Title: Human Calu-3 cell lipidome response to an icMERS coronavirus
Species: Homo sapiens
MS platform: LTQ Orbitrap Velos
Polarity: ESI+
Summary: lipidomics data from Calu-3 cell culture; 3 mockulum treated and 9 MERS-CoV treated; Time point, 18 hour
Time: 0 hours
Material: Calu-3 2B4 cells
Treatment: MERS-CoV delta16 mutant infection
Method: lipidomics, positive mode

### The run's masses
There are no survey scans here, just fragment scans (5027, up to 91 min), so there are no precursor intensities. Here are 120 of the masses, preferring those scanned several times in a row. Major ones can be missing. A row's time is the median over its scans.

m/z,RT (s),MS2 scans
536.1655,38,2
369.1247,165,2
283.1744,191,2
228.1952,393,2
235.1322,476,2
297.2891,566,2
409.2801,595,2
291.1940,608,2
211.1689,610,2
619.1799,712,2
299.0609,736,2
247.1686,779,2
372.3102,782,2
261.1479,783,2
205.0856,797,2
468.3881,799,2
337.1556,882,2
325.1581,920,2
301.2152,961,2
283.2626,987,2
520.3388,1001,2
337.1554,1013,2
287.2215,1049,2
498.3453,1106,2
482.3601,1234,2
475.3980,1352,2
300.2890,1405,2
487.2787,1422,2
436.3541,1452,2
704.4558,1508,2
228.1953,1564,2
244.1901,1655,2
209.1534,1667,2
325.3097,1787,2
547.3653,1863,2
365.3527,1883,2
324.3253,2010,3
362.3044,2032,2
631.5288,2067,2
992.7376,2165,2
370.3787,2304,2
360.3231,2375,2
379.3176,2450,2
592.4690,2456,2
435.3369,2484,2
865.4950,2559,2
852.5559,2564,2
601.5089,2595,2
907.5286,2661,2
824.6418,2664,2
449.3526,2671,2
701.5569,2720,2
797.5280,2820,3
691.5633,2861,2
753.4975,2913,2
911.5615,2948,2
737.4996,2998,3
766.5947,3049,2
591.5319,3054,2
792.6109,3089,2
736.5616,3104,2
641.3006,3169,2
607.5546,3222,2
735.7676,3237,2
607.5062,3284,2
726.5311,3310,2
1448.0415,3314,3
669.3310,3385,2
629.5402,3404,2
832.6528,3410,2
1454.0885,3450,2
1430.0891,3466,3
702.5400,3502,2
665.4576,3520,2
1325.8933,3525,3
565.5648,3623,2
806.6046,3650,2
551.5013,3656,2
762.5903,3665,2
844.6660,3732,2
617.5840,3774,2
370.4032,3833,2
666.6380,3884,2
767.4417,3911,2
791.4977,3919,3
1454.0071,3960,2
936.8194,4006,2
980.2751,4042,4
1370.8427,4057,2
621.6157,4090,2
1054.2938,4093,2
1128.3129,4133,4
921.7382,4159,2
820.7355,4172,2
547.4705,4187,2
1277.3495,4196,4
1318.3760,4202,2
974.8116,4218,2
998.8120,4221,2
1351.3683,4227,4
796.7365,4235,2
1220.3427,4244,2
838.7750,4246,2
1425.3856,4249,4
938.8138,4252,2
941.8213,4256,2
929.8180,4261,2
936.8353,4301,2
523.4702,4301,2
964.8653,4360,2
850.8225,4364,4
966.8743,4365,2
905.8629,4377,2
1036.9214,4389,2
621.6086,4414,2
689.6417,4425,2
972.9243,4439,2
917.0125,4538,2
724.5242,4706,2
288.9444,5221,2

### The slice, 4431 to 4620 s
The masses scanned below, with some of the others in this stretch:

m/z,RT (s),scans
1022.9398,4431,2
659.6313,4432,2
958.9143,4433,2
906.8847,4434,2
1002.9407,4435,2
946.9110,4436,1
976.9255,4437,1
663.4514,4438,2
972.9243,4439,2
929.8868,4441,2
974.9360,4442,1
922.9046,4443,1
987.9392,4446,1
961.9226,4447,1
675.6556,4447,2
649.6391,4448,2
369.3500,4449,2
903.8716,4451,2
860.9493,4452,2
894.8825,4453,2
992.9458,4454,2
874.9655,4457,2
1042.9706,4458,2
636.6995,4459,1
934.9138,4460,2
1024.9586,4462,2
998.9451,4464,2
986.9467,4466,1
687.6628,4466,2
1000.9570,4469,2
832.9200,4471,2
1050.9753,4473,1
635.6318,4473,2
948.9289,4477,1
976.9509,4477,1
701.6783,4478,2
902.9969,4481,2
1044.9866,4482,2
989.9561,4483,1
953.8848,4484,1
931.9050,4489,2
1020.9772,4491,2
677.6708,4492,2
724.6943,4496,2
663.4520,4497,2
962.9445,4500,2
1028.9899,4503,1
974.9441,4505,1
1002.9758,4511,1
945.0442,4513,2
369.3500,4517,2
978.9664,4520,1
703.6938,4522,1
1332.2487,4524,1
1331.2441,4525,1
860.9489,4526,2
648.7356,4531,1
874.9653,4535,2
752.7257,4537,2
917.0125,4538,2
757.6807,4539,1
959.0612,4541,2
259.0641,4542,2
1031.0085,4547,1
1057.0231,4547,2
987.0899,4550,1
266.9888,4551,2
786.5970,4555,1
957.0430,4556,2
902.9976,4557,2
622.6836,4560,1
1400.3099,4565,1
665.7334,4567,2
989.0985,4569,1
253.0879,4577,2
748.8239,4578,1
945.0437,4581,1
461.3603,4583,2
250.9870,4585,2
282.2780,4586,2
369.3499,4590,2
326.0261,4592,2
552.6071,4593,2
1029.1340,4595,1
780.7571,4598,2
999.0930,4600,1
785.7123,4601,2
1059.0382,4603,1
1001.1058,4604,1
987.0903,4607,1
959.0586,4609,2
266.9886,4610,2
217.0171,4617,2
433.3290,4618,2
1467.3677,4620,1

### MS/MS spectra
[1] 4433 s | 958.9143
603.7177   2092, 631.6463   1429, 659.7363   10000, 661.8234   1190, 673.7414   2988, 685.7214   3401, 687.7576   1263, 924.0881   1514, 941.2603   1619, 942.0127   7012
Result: Ion formula probably C62H120NO5+. This scan alone may not settle the call.

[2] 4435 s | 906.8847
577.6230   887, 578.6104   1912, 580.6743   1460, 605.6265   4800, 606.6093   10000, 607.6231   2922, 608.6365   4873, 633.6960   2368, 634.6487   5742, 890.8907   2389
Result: Ion formula probably C58H116NO5+. This scan alone may not settle the call.

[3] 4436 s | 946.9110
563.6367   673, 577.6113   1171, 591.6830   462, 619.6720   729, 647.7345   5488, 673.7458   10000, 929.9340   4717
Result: Ion formula probably C61H120NO5+. This scan alone may not settle the call.

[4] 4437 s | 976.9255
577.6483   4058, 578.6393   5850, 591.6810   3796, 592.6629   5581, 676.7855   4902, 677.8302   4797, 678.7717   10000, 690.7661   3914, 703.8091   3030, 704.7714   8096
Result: Ion formula probably C62H122NO6+.

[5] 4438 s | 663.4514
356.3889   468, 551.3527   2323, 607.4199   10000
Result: The ion is C42H64O4P+. This scan alone may not settle the call. Some main peaks are unassigned, so the spectrum may be mixed.

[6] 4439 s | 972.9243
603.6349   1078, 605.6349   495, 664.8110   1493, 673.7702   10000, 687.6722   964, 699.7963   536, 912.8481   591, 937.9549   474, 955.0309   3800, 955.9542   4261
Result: Ion formula probably C63H122NO5+. This scan alone may not settle the call.

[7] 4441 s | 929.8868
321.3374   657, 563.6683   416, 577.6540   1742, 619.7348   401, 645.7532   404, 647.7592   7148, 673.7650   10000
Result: Ion formula probably C61H117O5+. This scan alone may not settle the call.

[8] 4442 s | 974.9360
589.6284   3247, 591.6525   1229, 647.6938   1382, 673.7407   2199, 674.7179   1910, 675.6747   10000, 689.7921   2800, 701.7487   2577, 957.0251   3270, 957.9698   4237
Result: Ion formula probably C63H122NO5+. The selected precursor is its M+2 isotope peak.

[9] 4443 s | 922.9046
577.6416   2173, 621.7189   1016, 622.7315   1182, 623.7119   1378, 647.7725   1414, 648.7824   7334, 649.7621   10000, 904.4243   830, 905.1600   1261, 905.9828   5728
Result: Ion formula probably C59H118NO5+. The selected precursor is its M+2 isotope peak.

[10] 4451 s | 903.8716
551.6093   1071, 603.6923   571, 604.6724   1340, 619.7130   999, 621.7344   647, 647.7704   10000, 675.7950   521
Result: Ion formula probably C59H115O5+. This scan alone may not settle the call.

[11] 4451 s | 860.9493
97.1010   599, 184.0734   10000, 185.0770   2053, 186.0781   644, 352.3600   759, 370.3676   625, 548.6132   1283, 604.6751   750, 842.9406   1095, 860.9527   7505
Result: Precursor loses H2O to 842.9406. Low-mass fragments fit 97.1010 C7H13+.

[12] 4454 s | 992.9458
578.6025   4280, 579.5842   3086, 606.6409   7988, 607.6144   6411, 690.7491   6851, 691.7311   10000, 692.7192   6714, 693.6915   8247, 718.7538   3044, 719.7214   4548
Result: Ion formula probably C63H124NO6+. The selected precursor is its M+2 isotope peak.

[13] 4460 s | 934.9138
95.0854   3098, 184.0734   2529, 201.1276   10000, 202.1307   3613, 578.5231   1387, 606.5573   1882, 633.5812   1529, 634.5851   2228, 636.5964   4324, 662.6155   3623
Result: Ion formula probably C60H120NO5+.
Peak assignments: m/z 95.0854 C7H11+ | m/z 201.1276 C14H17O+

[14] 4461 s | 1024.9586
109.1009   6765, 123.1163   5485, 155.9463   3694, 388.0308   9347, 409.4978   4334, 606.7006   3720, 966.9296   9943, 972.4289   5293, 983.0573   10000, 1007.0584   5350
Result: Ion formula probably C67H126NO5+. This scan alone may not settle the call.

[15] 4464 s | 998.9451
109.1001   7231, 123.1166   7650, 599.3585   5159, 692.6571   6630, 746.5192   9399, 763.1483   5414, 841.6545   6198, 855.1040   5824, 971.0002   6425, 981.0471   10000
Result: The ion is C65H124NO5+. This scan alone may not settle the call.

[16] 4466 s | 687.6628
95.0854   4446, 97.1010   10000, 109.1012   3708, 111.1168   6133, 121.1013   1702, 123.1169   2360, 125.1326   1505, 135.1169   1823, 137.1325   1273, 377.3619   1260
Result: Formula candidates: C46H87O3+ 0.83. The first would be C46H86O3 as [M+H]+. Assuming C46H87O3+: peaks explained: 137.1325 C10H17+, 135.1169 C10H15+, 125.1326 C9H17+, 123.1169 C9H15+, 121.1013 C9H13+, 111.1168 C8H15+, 109.1012 C8H13+, 97.1010 C7H13+, 95.0854 C7H11+.

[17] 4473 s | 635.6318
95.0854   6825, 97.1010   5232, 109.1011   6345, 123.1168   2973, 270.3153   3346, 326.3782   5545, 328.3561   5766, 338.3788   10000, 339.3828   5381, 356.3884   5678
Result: Low-mass fragments fit 123.1168 C9H15+, 109.1011 C8H13+, 97.1010 C7H13+, 95.0854 C7H11+.

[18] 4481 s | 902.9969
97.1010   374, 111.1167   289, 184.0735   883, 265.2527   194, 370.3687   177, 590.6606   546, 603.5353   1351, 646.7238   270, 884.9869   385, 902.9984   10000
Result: Precursor loses H2O to 884.9869. Low-mass fragments fit 111.1167 C8H15+, 97.1010 C7H13+.

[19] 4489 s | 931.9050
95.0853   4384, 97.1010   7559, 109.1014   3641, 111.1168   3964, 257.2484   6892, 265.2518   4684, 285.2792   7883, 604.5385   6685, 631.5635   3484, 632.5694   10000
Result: Ion formula probably C61H119O5+. This scan alone may not settle the call. (p = 0.75).
Peak assignments: m/z 95.0853 C7H11+ | m/z 97.1010 C7H13+ | m/z 109.1014 C8H13+ | m/z 111.1168 C8H15+ | m/z 257.2484 C16H33O2+ | m/z 265.2518 C18H33O+ | m/z 285.2792 C18H37O2+

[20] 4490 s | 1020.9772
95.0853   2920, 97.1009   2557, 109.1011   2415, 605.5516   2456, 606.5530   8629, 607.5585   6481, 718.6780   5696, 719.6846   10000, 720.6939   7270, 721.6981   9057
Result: The ion is C65H128NO6+. The selected precursor is its M+2 isotope peak.

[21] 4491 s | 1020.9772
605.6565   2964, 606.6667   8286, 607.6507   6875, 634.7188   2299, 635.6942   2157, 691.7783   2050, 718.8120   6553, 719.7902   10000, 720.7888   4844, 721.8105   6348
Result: Ion formula probably C65H128NO6+. The selected precursor is its M+2 isotope peak.

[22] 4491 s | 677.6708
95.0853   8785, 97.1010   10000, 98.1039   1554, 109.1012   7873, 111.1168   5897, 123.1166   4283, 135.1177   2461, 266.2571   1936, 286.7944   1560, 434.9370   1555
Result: Low-mass fragments fit 123.1166 C9H15+, 111.1168 C8H15+, 109.1012 C8H13+, 97.1010 C7H13+, 95.0853 C7H11+. Formula candidates: C47H85N2+ 0.26.

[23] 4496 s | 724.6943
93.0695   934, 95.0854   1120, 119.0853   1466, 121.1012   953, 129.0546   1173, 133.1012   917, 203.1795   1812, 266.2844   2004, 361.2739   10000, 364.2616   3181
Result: Ion formula probably C49H90NO2+. This scan alone may not settle the call.

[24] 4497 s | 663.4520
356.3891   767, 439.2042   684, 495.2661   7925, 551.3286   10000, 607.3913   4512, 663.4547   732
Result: Tentatively Tris(2,4-di-tert-butylphenyl)phosphate, CC(C)(C)c1ccc(OP(=O)(Oc2ccc(C(C)(C)C)cc2C(C)(C)C)Oc2ccc(C(C)(C)C)cc2C(C)(C)C)c(C(C)(C)C)c1 (C42H63O4P, [M+H]+). (p = 0.54). Class: Organic phosphoric acids and derivatives.
Peak assignments: m/z 439.2042 C26H32O4P+ | m/z 495.2661 C30H40O4P+ | m/z 551.3286 C34H48O4P+ | m/z 607.3913 C38H56O4P+ (loss of C4H8) | m/z 663.4547 C42H64O4P+ precursor
Possible structures for C42H63O4P [M+H]+ (probability): Tris(2,4-di-tert-butylphenyl)phosphate, CC(C)(C)c1ccc(OP(=O)(Oc2ccc(C(C)(C)C)cc2C(C)(C)C)Oc2ccc(C(C)(C)C)cc2C(C)(C)C)c(C(C)(C)C)c1 54% | tris(3,5-ditert-butylphenyl) phosphate, CC(C)(C)c1cc(OP(=O)(Oc2cc(C(C)(C)C)cc(C(C)(C)C)c2)Oc2cc(C(C)(C)C)cc(C(C)(C)C)c2)cc(C(C)(C)C)c1 4% | not listed 42%

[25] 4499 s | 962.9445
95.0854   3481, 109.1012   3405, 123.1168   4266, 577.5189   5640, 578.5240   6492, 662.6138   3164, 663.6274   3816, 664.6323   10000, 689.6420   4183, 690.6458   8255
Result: Ion formula probably C62H124NO5+. This scan alone may not settle the call.

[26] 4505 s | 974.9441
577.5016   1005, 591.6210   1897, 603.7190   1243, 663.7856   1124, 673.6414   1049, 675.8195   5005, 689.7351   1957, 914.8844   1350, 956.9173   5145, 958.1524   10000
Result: Ion formula probably C63H124NO5+.

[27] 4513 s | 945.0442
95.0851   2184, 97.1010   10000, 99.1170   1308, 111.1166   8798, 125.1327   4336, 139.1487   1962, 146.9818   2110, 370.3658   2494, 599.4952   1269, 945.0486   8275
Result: Low-mass fragments fit 139.1487 C10H19+, 125.1327 C9H17+, 111.1166 C8H15+, 99.1170 C7H15+, 97.1010 C7H13+, 95.0851 C7H11+.

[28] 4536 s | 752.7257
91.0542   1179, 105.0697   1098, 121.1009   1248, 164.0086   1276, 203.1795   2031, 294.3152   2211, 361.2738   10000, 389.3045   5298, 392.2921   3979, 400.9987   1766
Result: Ion formula probably C51H94NO2+. This scan alone may not settle the call.

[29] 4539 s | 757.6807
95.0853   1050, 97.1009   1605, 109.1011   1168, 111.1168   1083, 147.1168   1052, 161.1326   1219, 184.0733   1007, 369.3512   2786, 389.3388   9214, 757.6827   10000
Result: Probably CE 24:1, C51H90O2, as [M+Na]+. (p = 0.72).
Peak assignments: m/z 95.0853 C7H11+ | m/z 97.1009 C7H13+ | m/z 109.1011 C8H13+ | m/z 111.1168 C8H15+ | m/z 147.1168 C11H15+ | m/z 161.1326 C12H17+ | m/z 369.3512 C27H45+ | m/z 389.3388 C24H46NaO2+ | m/z 757.6827 C51H90NaO2+ precursor

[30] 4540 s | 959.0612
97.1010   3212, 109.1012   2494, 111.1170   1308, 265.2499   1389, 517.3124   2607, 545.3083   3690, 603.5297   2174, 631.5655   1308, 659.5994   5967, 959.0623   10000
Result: Low-mass fragments fit 111.1170 C8H15+, 109.1012 C8H13+, 97.1010 C7H13+.

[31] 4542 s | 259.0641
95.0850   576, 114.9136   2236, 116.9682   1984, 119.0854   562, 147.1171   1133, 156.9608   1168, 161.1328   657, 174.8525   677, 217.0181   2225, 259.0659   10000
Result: Precursor loses C3H6 to 217.0181. Low-mass fragments fit 119.0854 C9H11+, 95.0850 C7H11+.

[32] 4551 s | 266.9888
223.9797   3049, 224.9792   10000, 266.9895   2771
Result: Reads as inorganic or metal-containing ion. (p = 0.80)

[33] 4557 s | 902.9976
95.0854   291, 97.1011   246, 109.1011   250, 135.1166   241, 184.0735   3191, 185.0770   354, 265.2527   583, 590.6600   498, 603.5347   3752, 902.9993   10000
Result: Low-mass fragments fit 135.1166 C10H15+, 109.1011 C8H13+, 97.1011 C7H13+, 95.0854 C7H11+.

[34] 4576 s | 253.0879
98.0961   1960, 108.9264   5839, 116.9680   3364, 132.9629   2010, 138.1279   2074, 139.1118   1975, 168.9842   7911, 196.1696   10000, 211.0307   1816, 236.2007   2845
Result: Low-mass fragments fit 139.1118 C9H15O+.

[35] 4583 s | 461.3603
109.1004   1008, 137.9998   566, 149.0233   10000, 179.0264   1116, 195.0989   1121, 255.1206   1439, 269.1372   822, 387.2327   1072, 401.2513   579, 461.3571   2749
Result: Ion formula probably C29H49O4+. (p = 0.72).
Peak assignments: m/z 109.1004 C8H13+ | m/z 149.0233 C8H5O3+
Possible structures for C29H48O4 [M+H]+ (probability): 1-O-decyl 2-O-undecyl benzene-1,2-dicarboxylate, CCCCCCCCCCCOC(=O)c1ccccc1C(=O)OCCCCCCCCCC 11% | 2-henicosoxycarbonylbenzoic acid, CCCCCCCCCCCCCCCCCCCCCOC(=O)c1ccccc1C(=O)O 4% | not listed 85%

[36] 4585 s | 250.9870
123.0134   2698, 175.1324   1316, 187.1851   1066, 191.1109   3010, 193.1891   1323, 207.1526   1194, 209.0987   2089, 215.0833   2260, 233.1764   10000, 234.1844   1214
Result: Reads as inorganic or metal-containing ion. This scan alone may not settle the call. (p = 0.78)

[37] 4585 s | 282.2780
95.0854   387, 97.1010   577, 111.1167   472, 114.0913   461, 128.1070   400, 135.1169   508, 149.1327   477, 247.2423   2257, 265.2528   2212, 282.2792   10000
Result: Tentatively the lipid FA 18:1 amide (C18H35NO, [M+H]+). (p = 0.61).
Peak assignments: m/z 95.0854 C7H11+ | m/z 97.1010 C7H13+ | m/z 111.1167 C8H15+ | m/z 114.0913 C6H12NO+ | m/z 128.1070 C7H14NO+ | m/z 135.1169 C10H15+ | m/z 149.1327 C11H17+ | m/z 247.2423 C18H31+ (loss of H2O + NH3) | m/z 265.2528 C18H33O+ (loss of NH3) | m/z 282.2792 C18H36NO+ precursor

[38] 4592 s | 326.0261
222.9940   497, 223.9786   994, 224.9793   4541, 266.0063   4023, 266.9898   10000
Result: Precursor loses C2H4O2 to 266.0063. Formula candidates: C12H12N3O4S2+ 0.18.

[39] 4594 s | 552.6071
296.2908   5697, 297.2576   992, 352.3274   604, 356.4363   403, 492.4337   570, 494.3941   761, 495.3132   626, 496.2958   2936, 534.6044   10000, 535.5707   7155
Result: Ion formula probably C37H78NO+. This scan alone may not settle the call.

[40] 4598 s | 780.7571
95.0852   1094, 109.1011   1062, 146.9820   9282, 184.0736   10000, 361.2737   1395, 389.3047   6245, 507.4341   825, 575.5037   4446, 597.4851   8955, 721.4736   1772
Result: Low-mass fragments fit 109.1011 C8H13+, 95.0852 C7H11+.

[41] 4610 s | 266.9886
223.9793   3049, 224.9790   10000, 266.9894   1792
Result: Reads as inorganic or metal-containing ion. (p = 0.80)

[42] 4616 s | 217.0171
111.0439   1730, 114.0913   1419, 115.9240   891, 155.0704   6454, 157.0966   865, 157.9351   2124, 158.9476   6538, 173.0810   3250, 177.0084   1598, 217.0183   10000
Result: No confident match or formula.

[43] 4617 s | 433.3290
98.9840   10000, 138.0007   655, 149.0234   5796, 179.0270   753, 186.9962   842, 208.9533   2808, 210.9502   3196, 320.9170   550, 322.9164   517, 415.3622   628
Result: Ion formula probably C27H45O4+. This scan alone may not settle the call.

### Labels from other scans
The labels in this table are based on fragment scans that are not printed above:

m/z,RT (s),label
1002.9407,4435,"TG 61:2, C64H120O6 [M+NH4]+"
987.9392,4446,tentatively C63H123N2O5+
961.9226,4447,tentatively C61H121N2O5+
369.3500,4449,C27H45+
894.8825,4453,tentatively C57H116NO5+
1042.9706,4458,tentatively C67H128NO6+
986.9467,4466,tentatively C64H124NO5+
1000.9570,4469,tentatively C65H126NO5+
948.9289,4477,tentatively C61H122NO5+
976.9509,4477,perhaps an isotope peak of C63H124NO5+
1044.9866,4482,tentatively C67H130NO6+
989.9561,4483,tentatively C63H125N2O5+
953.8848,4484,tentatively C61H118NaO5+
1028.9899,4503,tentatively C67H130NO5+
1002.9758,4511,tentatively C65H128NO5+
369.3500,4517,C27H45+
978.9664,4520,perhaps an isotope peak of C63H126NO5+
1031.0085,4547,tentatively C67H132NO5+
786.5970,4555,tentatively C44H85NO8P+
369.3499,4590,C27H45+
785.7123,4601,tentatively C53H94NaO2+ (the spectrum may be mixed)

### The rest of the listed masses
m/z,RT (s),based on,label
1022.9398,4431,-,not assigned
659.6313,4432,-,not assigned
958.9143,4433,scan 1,tentatively C62H120NO5+
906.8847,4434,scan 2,tentatively C58H116NO5+
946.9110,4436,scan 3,tentatively C61H120NO5+
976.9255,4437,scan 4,tentatively C62H122NO6+
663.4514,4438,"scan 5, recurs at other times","probably C42H64O4P+ (the spectrum may be mixed) (perhaps background, or a peak's tail)"
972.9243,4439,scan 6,tentatively C63H122NO5+
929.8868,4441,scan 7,tentatively C61H117O5+
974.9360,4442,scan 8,perhaps an isotope peak of C63H122NO5+
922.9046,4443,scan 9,perhaps an isotope peak of C59H118NO5+
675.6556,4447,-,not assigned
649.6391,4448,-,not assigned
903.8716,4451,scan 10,tentatively C59H115O5+
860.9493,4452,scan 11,not assigned
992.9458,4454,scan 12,perhaps an isotope peak of C63H124NO6+
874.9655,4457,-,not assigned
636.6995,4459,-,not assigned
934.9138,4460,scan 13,tentatively C60H120NO5+
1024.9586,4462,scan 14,tentatively C67H126NO5+
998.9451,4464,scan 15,probably C65H124NO5+
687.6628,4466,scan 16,not assigned
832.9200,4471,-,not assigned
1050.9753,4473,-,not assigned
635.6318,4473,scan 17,not assigned
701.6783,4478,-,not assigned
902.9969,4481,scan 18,not assigned
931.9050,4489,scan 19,tentatively C61H119O5+
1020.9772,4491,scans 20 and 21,perhaps an isotope peak of C65H128NO6+
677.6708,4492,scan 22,not assigned
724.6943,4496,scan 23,tentatively C49H90NO2+
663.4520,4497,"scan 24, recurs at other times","tentatively Tris(2,4-di-tert-butylphenyl)phosphate, C42H63O4P [M+H]+, usually a lab contaminant (perhaps background, or a peak's tail)"
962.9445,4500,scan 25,tentatively C62H124NO5+
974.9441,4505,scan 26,tentatively C63H124NO5+
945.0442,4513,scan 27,not assigned
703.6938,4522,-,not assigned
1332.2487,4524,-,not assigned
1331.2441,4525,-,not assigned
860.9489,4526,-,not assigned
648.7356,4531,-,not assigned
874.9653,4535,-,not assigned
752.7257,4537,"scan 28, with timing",probably [M+NH4]+ of the molecule that gives 757.6807 (likely CE 24:1)
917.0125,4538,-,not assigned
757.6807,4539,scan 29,"likely CE 24:1, C51H90O2 [M+Na]+"
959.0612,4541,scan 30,not assigned
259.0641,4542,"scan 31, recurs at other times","not assigned (perhaps background, or a peak's tail)"
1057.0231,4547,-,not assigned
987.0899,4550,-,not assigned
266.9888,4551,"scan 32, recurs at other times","probably an inorganic or metal-containing ion (perhaps background, or a peak's tail)"
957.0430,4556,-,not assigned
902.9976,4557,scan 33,not assigned
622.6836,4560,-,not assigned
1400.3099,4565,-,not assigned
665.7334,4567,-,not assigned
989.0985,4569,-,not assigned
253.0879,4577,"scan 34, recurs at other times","not assigned (perhaps background, or a peak's tail)"
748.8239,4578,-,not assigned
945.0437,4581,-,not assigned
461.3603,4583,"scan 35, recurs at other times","tentatively C29H49O4+ (perhaps background, or a peak's tail)"
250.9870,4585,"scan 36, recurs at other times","probably an inorganic or metal-containing ion (perhaps background, or a peak's tail)"
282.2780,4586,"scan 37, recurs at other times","tentatively FA 18:1 amide, C18H35NO [M+H]+, usually a lab contaminant (perhaps background, or a peak's tail)"
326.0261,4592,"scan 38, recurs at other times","not assigned (perhaps background, or a peak's tail)"
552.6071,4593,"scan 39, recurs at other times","tentatively C37H78NO+ (perhaps background, or a peak's tail)"
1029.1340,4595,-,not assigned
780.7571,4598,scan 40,not assigned
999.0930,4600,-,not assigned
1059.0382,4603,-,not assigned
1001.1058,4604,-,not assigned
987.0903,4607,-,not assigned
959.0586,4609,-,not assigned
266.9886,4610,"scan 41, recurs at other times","probably an inorganic or metal-containing ion (perhaps background, or a peak's tail)"
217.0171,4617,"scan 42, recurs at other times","not assigned (perhaps background, or a peak's tail)"
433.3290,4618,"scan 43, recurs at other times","tentatively C27H45O4+ (perhaps background, or a peak's tail)"
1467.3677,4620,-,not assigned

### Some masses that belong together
- At 4539 s, 2 masses probably come from one molecule, likely CE 24:1 (C51H90O2): 757.6807 [M+Na]+ and 752.7257 [M+NH4]+.